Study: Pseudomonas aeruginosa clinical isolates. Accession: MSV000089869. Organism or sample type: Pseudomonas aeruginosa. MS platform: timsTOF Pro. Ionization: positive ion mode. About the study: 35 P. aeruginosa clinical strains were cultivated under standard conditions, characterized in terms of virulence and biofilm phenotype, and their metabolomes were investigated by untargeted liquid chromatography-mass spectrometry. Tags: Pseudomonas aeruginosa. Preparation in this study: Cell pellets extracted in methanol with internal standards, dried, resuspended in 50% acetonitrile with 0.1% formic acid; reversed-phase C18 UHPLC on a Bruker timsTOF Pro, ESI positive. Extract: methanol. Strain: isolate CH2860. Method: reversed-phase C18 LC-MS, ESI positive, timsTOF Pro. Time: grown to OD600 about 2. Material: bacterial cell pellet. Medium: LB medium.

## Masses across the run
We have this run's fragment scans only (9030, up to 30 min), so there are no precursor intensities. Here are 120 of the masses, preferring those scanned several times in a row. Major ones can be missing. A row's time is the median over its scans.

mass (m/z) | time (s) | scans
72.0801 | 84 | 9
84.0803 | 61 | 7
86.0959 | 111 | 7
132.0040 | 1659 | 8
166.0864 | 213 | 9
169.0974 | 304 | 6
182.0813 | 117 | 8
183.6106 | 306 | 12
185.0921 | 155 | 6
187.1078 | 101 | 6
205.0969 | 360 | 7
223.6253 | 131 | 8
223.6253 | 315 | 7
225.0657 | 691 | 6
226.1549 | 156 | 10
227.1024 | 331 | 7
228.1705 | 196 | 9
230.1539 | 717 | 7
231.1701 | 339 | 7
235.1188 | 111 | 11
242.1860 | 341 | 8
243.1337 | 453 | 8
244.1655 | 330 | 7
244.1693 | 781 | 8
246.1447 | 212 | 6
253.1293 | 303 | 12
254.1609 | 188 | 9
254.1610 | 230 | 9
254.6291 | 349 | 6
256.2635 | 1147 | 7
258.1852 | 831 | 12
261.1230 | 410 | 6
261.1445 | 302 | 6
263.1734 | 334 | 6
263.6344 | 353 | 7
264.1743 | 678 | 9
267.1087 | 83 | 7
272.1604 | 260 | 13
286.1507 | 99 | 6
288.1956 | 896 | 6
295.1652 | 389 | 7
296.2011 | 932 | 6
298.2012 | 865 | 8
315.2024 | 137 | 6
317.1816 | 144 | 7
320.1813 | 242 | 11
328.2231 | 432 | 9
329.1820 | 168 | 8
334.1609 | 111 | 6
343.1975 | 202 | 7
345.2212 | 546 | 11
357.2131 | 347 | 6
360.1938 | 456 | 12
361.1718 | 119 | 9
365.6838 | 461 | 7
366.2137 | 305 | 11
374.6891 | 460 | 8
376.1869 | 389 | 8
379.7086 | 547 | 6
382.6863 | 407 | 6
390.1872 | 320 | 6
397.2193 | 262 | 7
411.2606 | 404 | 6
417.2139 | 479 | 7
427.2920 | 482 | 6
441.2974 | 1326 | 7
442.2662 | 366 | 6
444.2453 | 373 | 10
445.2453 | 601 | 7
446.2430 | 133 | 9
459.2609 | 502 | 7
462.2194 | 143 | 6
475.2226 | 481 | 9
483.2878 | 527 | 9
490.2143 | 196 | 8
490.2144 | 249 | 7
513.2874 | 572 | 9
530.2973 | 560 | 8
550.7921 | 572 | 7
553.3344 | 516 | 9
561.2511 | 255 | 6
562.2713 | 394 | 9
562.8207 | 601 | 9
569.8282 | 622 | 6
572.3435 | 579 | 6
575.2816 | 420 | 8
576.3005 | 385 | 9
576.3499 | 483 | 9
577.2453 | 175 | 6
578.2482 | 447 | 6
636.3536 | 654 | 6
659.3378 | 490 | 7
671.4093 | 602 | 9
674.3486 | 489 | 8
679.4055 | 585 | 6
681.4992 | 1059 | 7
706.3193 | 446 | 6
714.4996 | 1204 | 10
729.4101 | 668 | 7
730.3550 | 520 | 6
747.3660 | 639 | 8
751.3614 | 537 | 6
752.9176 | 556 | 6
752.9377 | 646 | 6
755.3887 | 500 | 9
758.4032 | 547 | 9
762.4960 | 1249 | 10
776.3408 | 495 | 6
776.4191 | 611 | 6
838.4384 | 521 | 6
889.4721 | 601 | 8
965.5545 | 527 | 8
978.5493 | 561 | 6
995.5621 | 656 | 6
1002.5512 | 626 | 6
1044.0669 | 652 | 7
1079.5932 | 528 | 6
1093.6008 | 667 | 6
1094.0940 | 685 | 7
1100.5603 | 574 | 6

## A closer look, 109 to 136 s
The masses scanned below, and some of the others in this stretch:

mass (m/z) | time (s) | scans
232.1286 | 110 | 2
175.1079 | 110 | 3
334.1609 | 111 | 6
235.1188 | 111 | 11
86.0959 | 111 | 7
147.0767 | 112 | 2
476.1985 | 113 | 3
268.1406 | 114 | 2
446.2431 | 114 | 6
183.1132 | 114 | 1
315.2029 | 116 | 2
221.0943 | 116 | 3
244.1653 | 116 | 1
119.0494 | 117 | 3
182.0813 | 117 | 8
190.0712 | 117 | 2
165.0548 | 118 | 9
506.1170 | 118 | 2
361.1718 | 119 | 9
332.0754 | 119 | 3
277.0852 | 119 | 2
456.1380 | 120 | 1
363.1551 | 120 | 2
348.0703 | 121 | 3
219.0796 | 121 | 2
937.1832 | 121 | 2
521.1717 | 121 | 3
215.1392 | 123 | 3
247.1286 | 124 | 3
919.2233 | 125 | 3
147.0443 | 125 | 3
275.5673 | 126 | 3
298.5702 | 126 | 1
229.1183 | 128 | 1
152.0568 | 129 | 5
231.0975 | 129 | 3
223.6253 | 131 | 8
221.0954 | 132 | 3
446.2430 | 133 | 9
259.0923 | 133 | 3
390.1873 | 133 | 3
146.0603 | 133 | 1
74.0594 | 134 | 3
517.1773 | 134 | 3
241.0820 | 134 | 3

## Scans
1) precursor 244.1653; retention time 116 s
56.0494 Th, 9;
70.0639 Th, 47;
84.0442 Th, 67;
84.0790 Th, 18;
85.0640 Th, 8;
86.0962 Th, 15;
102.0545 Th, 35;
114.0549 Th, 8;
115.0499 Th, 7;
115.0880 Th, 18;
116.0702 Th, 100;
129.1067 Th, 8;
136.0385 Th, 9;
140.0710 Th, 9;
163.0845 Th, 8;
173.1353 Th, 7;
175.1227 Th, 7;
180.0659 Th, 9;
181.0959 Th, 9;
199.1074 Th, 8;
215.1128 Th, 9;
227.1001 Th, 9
Ion formula probably C11H22N3O3+. Class: Carboxylic acids and derivatives. Possibly formed in the source.
Assigned peaks: 56.0494: C3H6N+ | 84.0442: C4H6NO+ | 85.0640: C5H9O+ | 86.0962: C5H12N+ | 102.0545: C4H8NO2+ | 114.0549: C5H8NO2+ | 115.0499: C4H7N2O2+ | 116.0702: C5H10NO2+ | 140.0710: C7H10NO2+ | 199.1074: C9H15N2O3+ loss of C2H7N

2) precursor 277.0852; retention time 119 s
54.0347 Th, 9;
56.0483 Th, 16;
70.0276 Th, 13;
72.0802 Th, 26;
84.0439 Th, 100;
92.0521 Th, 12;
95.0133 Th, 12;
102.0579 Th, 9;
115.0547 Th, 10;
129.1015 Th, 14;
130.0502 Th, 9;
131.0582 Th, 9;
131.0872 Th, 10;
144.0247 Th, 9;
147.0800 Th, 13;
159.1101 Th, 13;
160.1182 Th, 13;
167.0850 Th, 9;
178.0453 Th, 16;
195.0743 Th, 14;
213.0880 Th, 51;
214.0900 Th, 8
Ion C10H17N2O5S+, likely [M+H]+ of C10H16N2O5S; structure open. This scan alone may not settle the call.
Assigned peaks: 54.0347: C3H4N+ | 72.0802: C4H10N+ | 84.0439: C4H6NO+ | 92.0521: C3H10NS+ | 95.0133: C5H3O2+ | 115.0547: C9H7+ | 129.1015: C6H13N2O+ | 130.0502: C5H8NO3+ | 147.0800: C10H11O+ | 213.0880: C9H13N2O4+ loss of CH4OS
Possible structures (probability): CS(=O)CCC(NC(=O)C1CCC(=O)N1)C(=O)O as [M+H]+ (in silico), p=0.16 | C[S+]([O-])CCC(NC(=O)C(N)CCC(=O)O)C(=O)O as [M+H-H2O]+, p=0.04 | other, p=0.80

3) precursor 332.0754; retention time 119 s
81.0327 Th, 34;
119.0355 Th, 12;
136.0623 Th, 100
Tentatively Deoxyadenosine monophosphate, Nc1ncnc2c1ncn2C1CC(O)C(COP(=O)(O)O)O1 or a related isomer (C10H14N5O6P, [M+H]+).
Assigned peaks: 81.0327: C5H5O+ | 119.0355: C5H3N4+ | 136.0623: C5H6N5+
Possible structures for C10H14N5O6P [M+H]+ (probability): Deoxyadenosine monophosphate, Nc1ncnc2c1ncn2C1CC(O)C(COP(=O)(O)O)O1, p=0.38 | Nc1ncc2ncn(C3CC(O)C(COP(=O)(O)O)O3)c2n1, p=0.04 | other, p=0.58

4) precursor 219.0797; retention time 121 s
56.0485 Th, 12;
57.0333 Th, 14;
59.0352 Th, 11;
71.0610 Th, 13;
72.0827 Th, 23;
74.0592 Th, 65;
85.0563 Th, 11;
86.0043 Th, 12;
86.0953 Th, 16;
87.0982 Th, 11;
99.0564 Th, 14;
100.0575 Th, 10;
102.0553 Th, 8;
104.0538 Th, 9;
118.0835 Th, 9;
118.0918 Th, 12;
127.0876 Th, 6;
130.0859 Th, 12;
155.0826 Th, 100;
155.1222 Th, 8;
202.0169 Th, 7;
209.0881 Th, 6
Ion C8H15N2O3S+, likely [M+H]+ of C8H14N2O3S; structure open. Class: Carboxylic acids and derivatives. This scan alone may not settle the call.
Assigned peaks: 57.0333: C3H5O+ | 71.0610: C3H7N2+ | 74.0592: C3H8NO+ | 102.0553: C4H8NO2+ | 104.0538: C4H10NS+ | 127.0876: C6H11N2O+ loss of C2H4O2S | 130.0859: C6H12NO2+ loss of C2H3NOS | 155.0826: C7H11N2O2+ loss of CH4OS

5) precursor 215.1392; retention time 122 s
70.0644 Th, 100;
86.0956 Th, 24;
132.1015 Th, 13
Ion C10H19N2O3+, likely [M+H]+ of C10H18N2O3; structure open. Class: Carboxylic acids and derivatives. This scan alone may not settle the call.
Assigned peaks: 70.0644: C4H8N+ | 86.0956: C5H12N+ | 132.1015: C6H14NO2+ loss of C4H5NO
Possible structures for C10H18N2O3 [M+H]+ (probability): H-Pro-Val-OH, CC(C)C(NC(=O)C1CCCN1)C(=O)O, p=0.15 | other, p=0.85

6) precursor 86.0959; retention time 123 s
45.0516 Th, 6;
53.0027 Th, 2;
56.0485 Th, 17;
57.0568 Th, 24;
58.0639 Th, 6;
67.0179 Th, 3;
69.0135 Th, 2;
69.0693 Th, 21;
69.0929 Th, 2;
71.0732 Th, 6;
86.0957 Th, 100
Ion formula C5H12N+; adduct and structure open. This scan alone may not settle the call.
Assigned peaks: 69.0693: C5H9+ loss of NH3 | 86.0957: C5H12N+ (precursor)

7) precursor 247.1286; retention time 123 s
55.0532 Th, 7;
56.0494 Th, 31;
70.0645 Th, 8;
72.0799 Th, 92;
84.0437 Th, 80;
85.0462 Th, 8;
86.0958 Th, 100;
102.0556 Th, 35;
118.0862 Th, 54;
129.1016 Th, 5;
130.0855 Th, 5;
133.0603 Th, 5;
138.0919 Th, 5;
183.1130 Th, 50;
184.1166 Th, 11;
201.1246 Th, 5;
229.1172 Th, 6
Tentatively H-glu-val-oh, CC(C)C(NC(=O)C(N)CCC(=O)O)C(=O)O or a related isomer (C10H18N2O5, [M+H]+). Class: Carboxylic acids and derivatives.
Assigned peaks: 56.0494: C3H6N+ | 70.0645: C4H8N+ | 72.0799: C4H10N+ | 84.0437: C4H6NO+ | 86.0958: C5H12N+ | 102.0556: C4H8NO2+ | 118.0862: C5H12NO2+ | 129.1016: C6H13N2O+ | 130.0855: C6H12NO2+ | 133.0603: C4H9N2O3+ | 138.0919: C8H12NO+ | 183.1130: C9H15N2O2+ loss of CH2O2 + H2O
Possible structures for C10H18N2O5 [M+H]+ (probability): H-glu-val-oh, CC(C)C(NC(=O)C(N)CCC(=O)O)C(=O)O, p=0.42 | gamma-glutamylvaline, CC(C)C(NC(=O)CCC(N)C(=O)O)C(=O)O, p=0.05 | other, p=0.53

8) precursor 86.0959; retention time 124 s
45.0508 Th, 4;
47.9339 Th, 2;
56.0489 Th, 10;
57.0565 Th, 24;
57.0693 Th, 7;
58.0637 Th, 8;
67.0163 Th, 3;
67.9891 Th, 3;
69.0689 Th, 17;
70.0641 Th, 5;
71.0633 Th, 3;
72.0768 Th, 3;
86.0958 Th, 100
Ion formula C5H12N+; adduct and structure open. This scan alone may not settle the call.

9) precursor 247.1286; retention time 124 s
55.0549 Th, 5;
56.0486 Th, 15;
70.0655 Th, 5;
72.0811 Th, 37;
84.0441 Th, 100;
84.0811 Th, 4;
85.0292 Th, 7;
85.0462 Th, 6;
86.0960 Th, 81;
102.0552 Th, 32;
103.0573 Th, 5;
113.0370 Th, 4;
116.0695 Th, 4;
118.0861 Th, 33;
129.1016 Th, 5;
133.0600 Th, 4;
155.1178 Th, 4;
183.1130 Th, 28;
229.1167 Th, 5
Tentatively H-glu-val-oh, CC(C)C(NC(=O)C(N)CCC(=O)O)C(=O)O or a related isomer (C10H18N2O5, [M+H]+). Class: Carboxylic acids and derivatives.
Assigned peaks: 55.0549: C4H7+ | 56.0486: C3H6N+ | 70.0655: C4H8N+ | 72.0811: C4H10N+ | 84.0441: C4H6NO+ | 84.0811: C5H10N+ | 85.0292: C4H5O2+ | 86.0960: C5H12N+ | 102.0552: C4H8NO2+ | 118.0861: C5H12NO2+ | 129.1016: C6H13N2O+ | 133.0600: C4H9N2O3+ | 155.1178: C8H15N2O+ loss of C2H4O4 | 183.1130: C9H15N2O2+ loss of CH2O2 + H2O
Possible structures for C10H18N2O5 [M+H]+ (probability): H-glu-val-oh, CC(C)C(NC(=O)C(N)CCC(=O)O)C(=O)O, p=0.42 | gamma-glutamylvaline, CC(C)C(NC(=O)CCC(N)C(=O)O)C(=O)O, p=0.05 | other, p=0.53

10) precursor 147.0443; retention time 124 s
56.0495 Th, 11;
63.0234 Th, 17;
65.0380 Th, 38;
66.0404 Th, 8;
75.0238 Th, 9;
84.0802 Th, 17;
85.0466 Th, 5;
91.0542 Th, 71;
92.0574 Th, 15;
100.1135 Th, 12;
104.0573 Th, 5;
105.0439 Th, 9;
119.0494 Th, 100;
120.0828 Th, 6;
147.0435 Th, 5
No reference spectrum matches. No confident formula. Mass differences fit CO to 119.0494. By mass alone: 91.0542 C7H7+, 84.0802 C5H10N+, 65.0380 C5H5+, 63.0234 C5H3+, 56.0495 C3H6N+. Possible markers: 91.0542 (benzyl or tropylium), 84.0802 (lysine or pipecolate immonium).

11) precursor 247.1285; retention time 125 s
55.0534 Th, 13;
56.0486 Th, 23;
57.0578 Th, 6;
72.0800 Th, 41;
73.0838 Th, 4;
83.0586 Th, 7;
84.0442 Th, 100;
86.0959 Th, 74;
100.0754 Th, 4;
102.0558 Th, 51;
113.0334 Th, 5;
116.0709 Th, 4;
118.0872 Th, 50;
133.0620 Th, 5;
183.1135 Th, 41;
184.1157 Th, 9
Tentatively H-glu-val-oh, CC(C)C(NC(=O)C(N)CCC(=O)O)C(=O)O or a related isomer (C10H18N2O5, [M+H]+). Class: Carboxylic acids and derivatives.
Assigned peaks: 55.0534: C4H7+ | 56.0486: C3H6N+ | 72.0800: C4H10N+ | 84.0442: C4H6NO+ | 86.0959: C5H12N+ | 100.0754: C5H10NO+ | 102.0558: C4H8NO2+ | 116.0709: C5H10NO2+ | 118.0872: C5H12NO2+ | 183.1135: C9H15N2O2+ loss of CH2O2 + H2O
Possible structures for C10H18N2O5 [M+H]+ (probability): H-glu-val-oh, CC(C)C(NC(=O)C(N)CCC(=O)O)C(=O)O, p=0.42 | gamma-glutamylvaline, CC(C)C(NC(=O)CCC(N)C(=O)O)C(=O)O, p=0.05 | other, p=0.53

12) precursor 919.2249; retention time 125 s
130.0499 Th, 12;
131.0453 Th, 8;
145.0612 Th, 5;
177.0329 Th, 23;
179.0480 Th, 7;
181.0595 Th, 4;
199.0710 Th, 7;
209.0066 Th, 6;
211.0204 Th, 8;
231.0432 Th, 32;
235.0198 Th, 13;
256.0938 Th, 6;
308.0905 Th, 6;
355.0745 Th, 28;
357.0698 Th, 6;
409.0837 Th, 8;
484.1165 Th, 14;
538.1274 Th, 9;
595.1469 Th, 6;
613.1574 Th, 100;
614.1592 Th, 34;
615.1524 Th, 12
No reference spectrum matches. No confident formula. By mass alone: 145.0612 C5H9N2O3+, 130.0499 C5H8NO3+.

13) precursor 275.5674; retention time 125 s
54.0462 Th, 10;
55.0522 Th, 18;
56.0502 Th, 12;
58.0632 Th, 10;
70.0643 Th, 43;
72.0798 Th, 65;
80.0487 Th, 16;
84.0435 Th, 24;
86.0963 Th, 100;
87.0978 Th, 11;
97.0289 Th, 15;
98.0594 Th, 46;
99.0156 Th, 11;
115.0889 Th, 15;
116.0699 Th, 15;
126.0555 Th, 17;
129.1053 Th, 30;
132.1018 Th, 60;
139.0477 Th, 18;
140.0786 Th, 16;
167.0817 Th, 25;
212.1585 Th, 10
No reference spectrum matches. No confident formula. By mass alone: 56.0502 C3H6N+.

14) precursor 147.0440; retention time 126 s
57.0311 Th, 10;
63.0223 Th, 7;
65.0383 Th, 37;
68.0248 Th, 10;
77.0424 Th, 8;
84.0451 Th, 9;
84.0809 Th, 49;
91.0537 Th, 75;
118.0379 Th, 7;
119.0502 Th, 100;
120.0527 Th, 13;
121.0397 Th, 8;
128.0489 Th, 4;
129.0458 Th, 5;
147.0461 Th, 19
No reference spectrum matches. No confident formula. Mass differences fit CO to 119.0502. By mass alone: 91.0537 C7H7+, 84.0809 C5H10N+, 84.0451 C4H6NO+, 65.0383 C5H5+, 63.0223 C5H3+. Possible markers: 91.0537 (benzyl or tropylium), 84.0809 (lysine or pipecolate immonium).

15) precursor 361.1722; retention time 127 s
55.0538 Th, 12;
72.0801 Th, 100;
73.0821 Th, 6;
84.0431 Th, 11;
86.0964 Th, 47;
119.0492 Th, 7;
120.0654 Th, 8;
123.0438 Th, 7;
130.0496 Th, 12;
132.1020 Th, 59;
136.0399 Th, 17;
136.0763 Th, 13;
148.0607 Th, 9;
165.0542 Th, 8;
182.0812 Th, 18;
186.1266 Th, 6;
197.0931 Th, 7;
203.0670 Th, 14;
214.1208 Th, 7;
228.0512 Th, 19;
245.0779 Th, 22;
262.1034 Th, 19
Tentatively Val-Asn-Glu, CC(C)C(N)C(=O)NC(CC(N)=O)C(=O)NC(CCC(=O)O)C(=O)O or a related isomer (C14H24N4O7, [M+H]+).
Assigned peaks: 55.0538: C4H7+ | 72.0801: C4H10N+ | 86.0964: C5H12N+ | 119.0492: C8H7O+ | 120.0654: C4H10NO3+ | 123.0438: C7H7O2+ | 130.0496: C5H8NO3+ | 132.1020: C6H14NO2+ | 136.0399: C7H6NO2+ | 136.0763: C8H10NO+ | 148.0607: C5H10NO4+ | 165.0542: C9H9O3+ | 182.0812: C9H12NO3+ | 197.0931: C9H13N2O3+ | 203.0670: C7H11N2O5+ | 228.0512: C9H10NO6+ | 245.0779: C9H13N2O6+ | 262.1034: C9H16N3O6+ loss of C5H9NO
Possible structures for C14H24N4O7 [M+H]+ (probability): Val-Asn-Glu, CC(C)C(N)C(=O)NC(CC(N)=O)C(=O)NC(CCC(=O)O)C(=O)O, p=0.42 | other, p=0.58

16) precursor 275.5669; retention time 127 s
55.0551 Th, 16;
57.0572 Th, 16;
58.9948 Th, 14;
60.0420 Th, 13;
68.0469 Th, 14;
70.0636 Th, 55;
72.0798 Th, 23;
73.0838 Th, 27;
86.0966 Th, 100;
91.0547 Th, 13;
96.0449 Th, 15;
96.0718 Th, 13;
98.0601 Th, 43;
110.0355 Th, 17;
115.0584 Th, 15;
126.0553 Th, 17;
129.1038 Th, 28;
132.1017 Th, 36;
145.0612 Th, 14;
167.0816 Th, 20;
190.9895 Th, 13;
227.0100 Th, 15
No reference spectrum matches. No confident formula. By mass alone: 55.0551 C4H7+.

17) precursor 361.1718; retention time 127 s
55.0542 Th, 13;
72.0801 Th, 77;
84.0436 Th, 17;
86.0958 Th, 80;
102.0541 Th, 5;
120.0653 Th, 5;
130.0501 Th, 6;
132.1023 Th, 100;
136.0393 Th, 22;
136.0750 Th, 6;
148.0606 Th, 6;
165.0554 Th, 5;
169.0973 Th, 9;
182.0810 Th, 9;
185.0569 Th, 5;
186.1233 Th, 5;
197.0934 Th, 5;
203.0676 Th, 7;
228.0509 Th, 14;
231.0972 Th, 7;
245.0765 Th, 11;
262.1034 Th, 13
Tentatively Val-Asn-Glu, CC(C)C(N)C(=O)NC(CC(N)=O)C(=O)NC(CCC(=O)O)C(=O)O or a related isomer (C14H24N4O7, [M+H]+).
Assigned peaks: 55.0542: C4H7+ | 72.0801: C4H10N+ | 84.0436: C4H6NO+ | 86.0958: C5H12N+ | 102.0541: C4H8NO2+ | 120.0653: C4H10NO3+ | 130.0501: C5H8NO3+ | 132.1023: C6H14NO2+ | 136.0393: C7H6NO2+ | 136.0750: C8H10NO+ | 148.0606: C5H10NO4+ | 165.0554: C9H9O3+ | 169.0973: C8H13N2O2+ | 182.0810: C9H12NO3+ | 186.1233: C8H16N3O2+ | 228.0509: C9H10NO6+ | 231.0972: C9H15N2O5+ | 245.0765: C9H13N2O6+ | 262.1034: C9H16N3O6+ loss of C5H9NO
Possible structures for C14H24N4O7 [M+H]+ (probability): Val-Asn-Glu, CC(C)C(N)C(=O)NC(CC(N)=O)C(=O)NC(CCC(=O)O)C(=O)O, p=0.42 | other, p=0.58

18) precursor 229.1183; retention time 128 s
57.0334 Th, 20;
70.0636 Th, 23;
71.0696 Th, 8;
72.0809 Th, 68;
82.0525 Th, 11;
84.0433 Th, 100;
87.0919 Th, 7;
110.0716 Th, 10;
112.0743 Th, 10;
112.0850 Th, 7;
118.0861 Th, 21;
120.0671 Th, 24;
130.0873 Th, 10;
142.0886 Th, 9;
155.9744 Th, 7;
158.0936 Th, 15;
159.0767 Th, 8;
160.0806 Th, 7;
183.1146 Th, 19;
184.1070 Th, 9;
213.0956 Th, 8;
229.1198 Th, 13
Ion formula C10H17N2O4+; adduct and structure open.

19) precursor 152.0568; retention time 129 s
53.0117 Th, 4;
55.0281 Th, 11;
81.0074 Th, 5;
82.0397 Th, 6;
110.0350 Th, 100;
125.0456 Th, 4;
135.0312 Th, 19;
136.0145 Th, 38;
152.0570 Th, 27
Ion formula C5H6N5O+; adduct and structure open. This scan alone may not settle the call.
Assigned peaks: 81.0074: C3HN2O+ loss of C2H5N3 | 82.0397: C3H4N3+ loss of C2H2N2O | 110.0350: C4H4N3O+ loss of CH2N2 | 125.0456: C4H5N4O+ loss of HCN | 135.0312: C5H3N4O+ loss of NH3 | 152.0570: C5H6N5O+ (precursor)

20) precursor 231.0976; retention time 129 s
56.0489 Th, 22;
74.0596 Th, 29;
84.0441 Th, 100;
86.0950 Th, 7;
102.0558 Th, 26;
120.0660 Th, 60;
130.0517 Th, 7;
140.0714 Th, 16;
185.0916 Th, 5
Ion formula C9H15N2O5+; adduct and structure open. Class: Carboxylic acids and derivatives.
Assigned peaks: 56.0489: C3H6N+ | 74.0596: C3H8NO+ | 84.0441: C4H6NO+ | 102.0558: C4H8NO2+ | 120.0660: C4H10NO3+ | 140.0714: C7H10NO2+ loss of C2H5NO3 | 185.0916: C8H13N2O3+ loss of CH2O2
Possible structures (probability): CC(O)C(NC(=O)C1CCC(=O)N1)C(=O)O as [M+H]+, p=0.25 | Glu-Thr, CC(O)C(NC(=O)C(N)CCC(=O)O)C(=O)O as [M+H-H2O]+, p=0.20 | gamma-glutamylthreonine, CC(O)C(NC(=O)CCC(N)C(=O)O)C(=O)O as [M+H-H2O]+, p=0.04 | other, p=0.51

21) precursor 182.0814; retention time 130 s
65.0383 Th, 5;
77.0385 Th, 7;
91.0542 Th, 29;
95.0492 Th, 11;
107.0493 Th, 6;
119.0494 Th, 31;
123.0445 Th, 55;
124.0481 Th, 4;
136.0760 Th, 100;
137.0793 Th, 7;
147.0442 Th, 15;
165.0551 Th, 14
Level 2: Tyrosine | C9H11NO3 | [M+H]+ | NC(Cc1ccc(O)cc1)C(=O)O. Belongs to Carboxylic acids and derivatives.
Assigned peaks: 65.0383: C5H5+ | 77.0385: C6H5+ | 91.0542: C7H7+ loss of C2H5NO3 | 95.0492: C6H7O+ loss of C3H5NO2 | 107.0493: C7H7O+ loss of C2H5NO2 | 119.0494: C8H7O+ loss of CH5NO2 | 123.0445: C7H7O2+ loss of C2H5NO | 136.0760: C8H10NO+ loss of CH2O2 | 147.0442: C9H7O2+ loss of H2O + NH3 | 165.0551: C9H9O3+ loss of NH3

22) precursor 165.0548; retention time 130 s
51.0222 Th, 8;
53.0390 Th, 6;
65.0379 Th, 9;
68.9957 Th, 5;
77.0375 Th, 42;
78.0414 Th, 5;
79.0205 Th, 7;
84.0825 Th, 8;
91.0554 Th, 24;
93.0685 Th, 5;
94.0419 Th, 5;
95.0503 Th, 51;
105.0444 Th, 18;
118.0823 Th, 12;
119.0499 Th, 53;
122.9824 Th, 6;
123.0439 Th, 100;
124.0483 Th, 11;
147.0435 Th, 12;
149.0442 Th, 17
Appears at about the same time as scan 21, and together they fit one molecule, C9H11NO3, as [M+H]+ there and [M+H-NH3]+ here. The ion is then C9H9O3+.

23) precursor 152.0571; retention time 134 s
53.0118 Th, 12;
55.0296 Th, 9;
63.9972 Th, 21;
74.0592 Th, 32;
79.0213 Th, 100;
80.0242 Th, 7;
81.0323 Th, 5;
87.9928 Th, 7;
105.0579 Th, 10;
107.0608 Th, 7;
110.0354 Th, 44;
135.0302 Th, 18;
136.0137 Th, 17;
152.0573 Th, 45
Ion formula C5H6N5O+; adduct and structure open. Much of the strong signal is not assigned to this ion.

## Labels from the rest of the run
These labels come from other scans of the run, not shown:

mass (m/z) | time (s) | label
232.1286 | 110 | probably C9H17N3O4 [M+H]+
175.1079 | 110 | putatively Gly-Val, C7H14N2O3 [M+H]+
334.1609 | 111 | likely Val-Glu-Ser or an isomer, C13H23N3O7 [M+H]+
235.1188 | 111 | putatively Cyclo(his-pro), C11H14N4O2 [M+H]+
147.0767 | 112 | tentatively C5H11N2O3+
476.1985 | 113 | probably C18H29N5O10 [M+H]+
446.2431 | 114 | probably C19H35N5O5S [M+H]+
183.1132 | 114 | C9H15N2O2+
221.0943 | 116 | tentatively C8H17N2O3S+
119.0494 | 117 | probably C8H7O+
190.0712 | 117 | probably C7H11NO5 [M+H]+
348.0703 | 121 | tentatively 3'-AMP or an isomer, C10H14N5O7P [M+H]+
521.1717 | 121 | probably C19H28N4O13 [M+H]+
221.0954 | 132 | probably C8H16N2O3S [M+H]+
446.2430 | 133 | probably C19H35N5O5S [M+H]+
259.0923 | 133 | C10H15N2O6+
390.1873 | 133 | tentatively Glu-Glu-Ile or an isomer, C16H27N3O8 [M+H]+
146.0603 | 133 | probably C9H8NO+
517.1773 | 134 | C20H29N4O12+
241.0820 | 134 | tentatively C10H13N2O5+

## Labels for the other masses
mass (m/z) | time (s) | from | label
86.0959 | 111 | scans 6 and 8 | probably C5H12N+
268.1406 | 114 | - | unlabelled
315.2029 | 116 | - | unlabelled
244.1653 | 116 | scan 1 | tentatively C11H22N3O3+
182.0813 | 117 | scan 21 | putatively Tyrosine, C9H11NO3 [M+H]+
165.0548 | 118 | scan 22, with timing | probably [M+H-NH3]+ of the molecule that gives 182.0813 (putatively Tyrosine)
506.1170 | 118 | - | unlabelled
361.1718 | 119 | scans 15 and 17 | tentatively Val-Asn-Glu or an isomer, C14H24N4O7 [M+H]+
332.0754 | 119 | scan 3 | tentatively Deoxyadenosine monophosphate or an isomer, C10H14N5O6P [M+H]+
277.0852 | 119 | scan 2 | probably C10H16N2O5S [M+H]+
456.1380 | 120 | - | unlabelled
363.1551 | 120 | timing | probably [2M+H]+ of the molecule that gives 182.0813 (putatively Tyrosine)
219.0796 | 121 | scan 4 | probably C8H14N2O3S [M+H]+
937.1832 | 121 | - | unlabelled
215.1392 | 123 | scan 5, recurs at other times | probably C10H18N2O3 [M+H]+ (perhaps background, or a peak's tail)
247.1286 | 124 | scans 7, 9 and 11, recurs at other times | tentatively H-glu-val-oh or an isomer, C10H18N2O5 [M+H]+ (perhaps background, or a peak's tail)
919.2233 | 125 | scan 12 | unlabelled
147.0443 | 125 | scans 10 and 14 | unlabelled
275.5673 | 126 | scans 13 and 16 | unlabelled
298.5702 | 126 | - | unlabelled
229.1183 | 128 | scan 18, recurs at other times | probably C10H17N2O4+ (perhaps background, or a peak's tail)
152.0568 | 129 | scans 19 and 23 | probably C5H6N5O+
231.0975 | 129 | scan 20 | C9H15N2O5+
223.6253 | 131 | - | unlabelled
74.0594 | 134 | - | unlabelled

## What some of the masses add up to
- At 117 s, 3 masses probably come from one molecule, putatively Tyrosine (C9H11NO3): 182.0813 [M+H]+, 363.1551 [2M+H]+ and 165.0548 [M+H-NH3]+.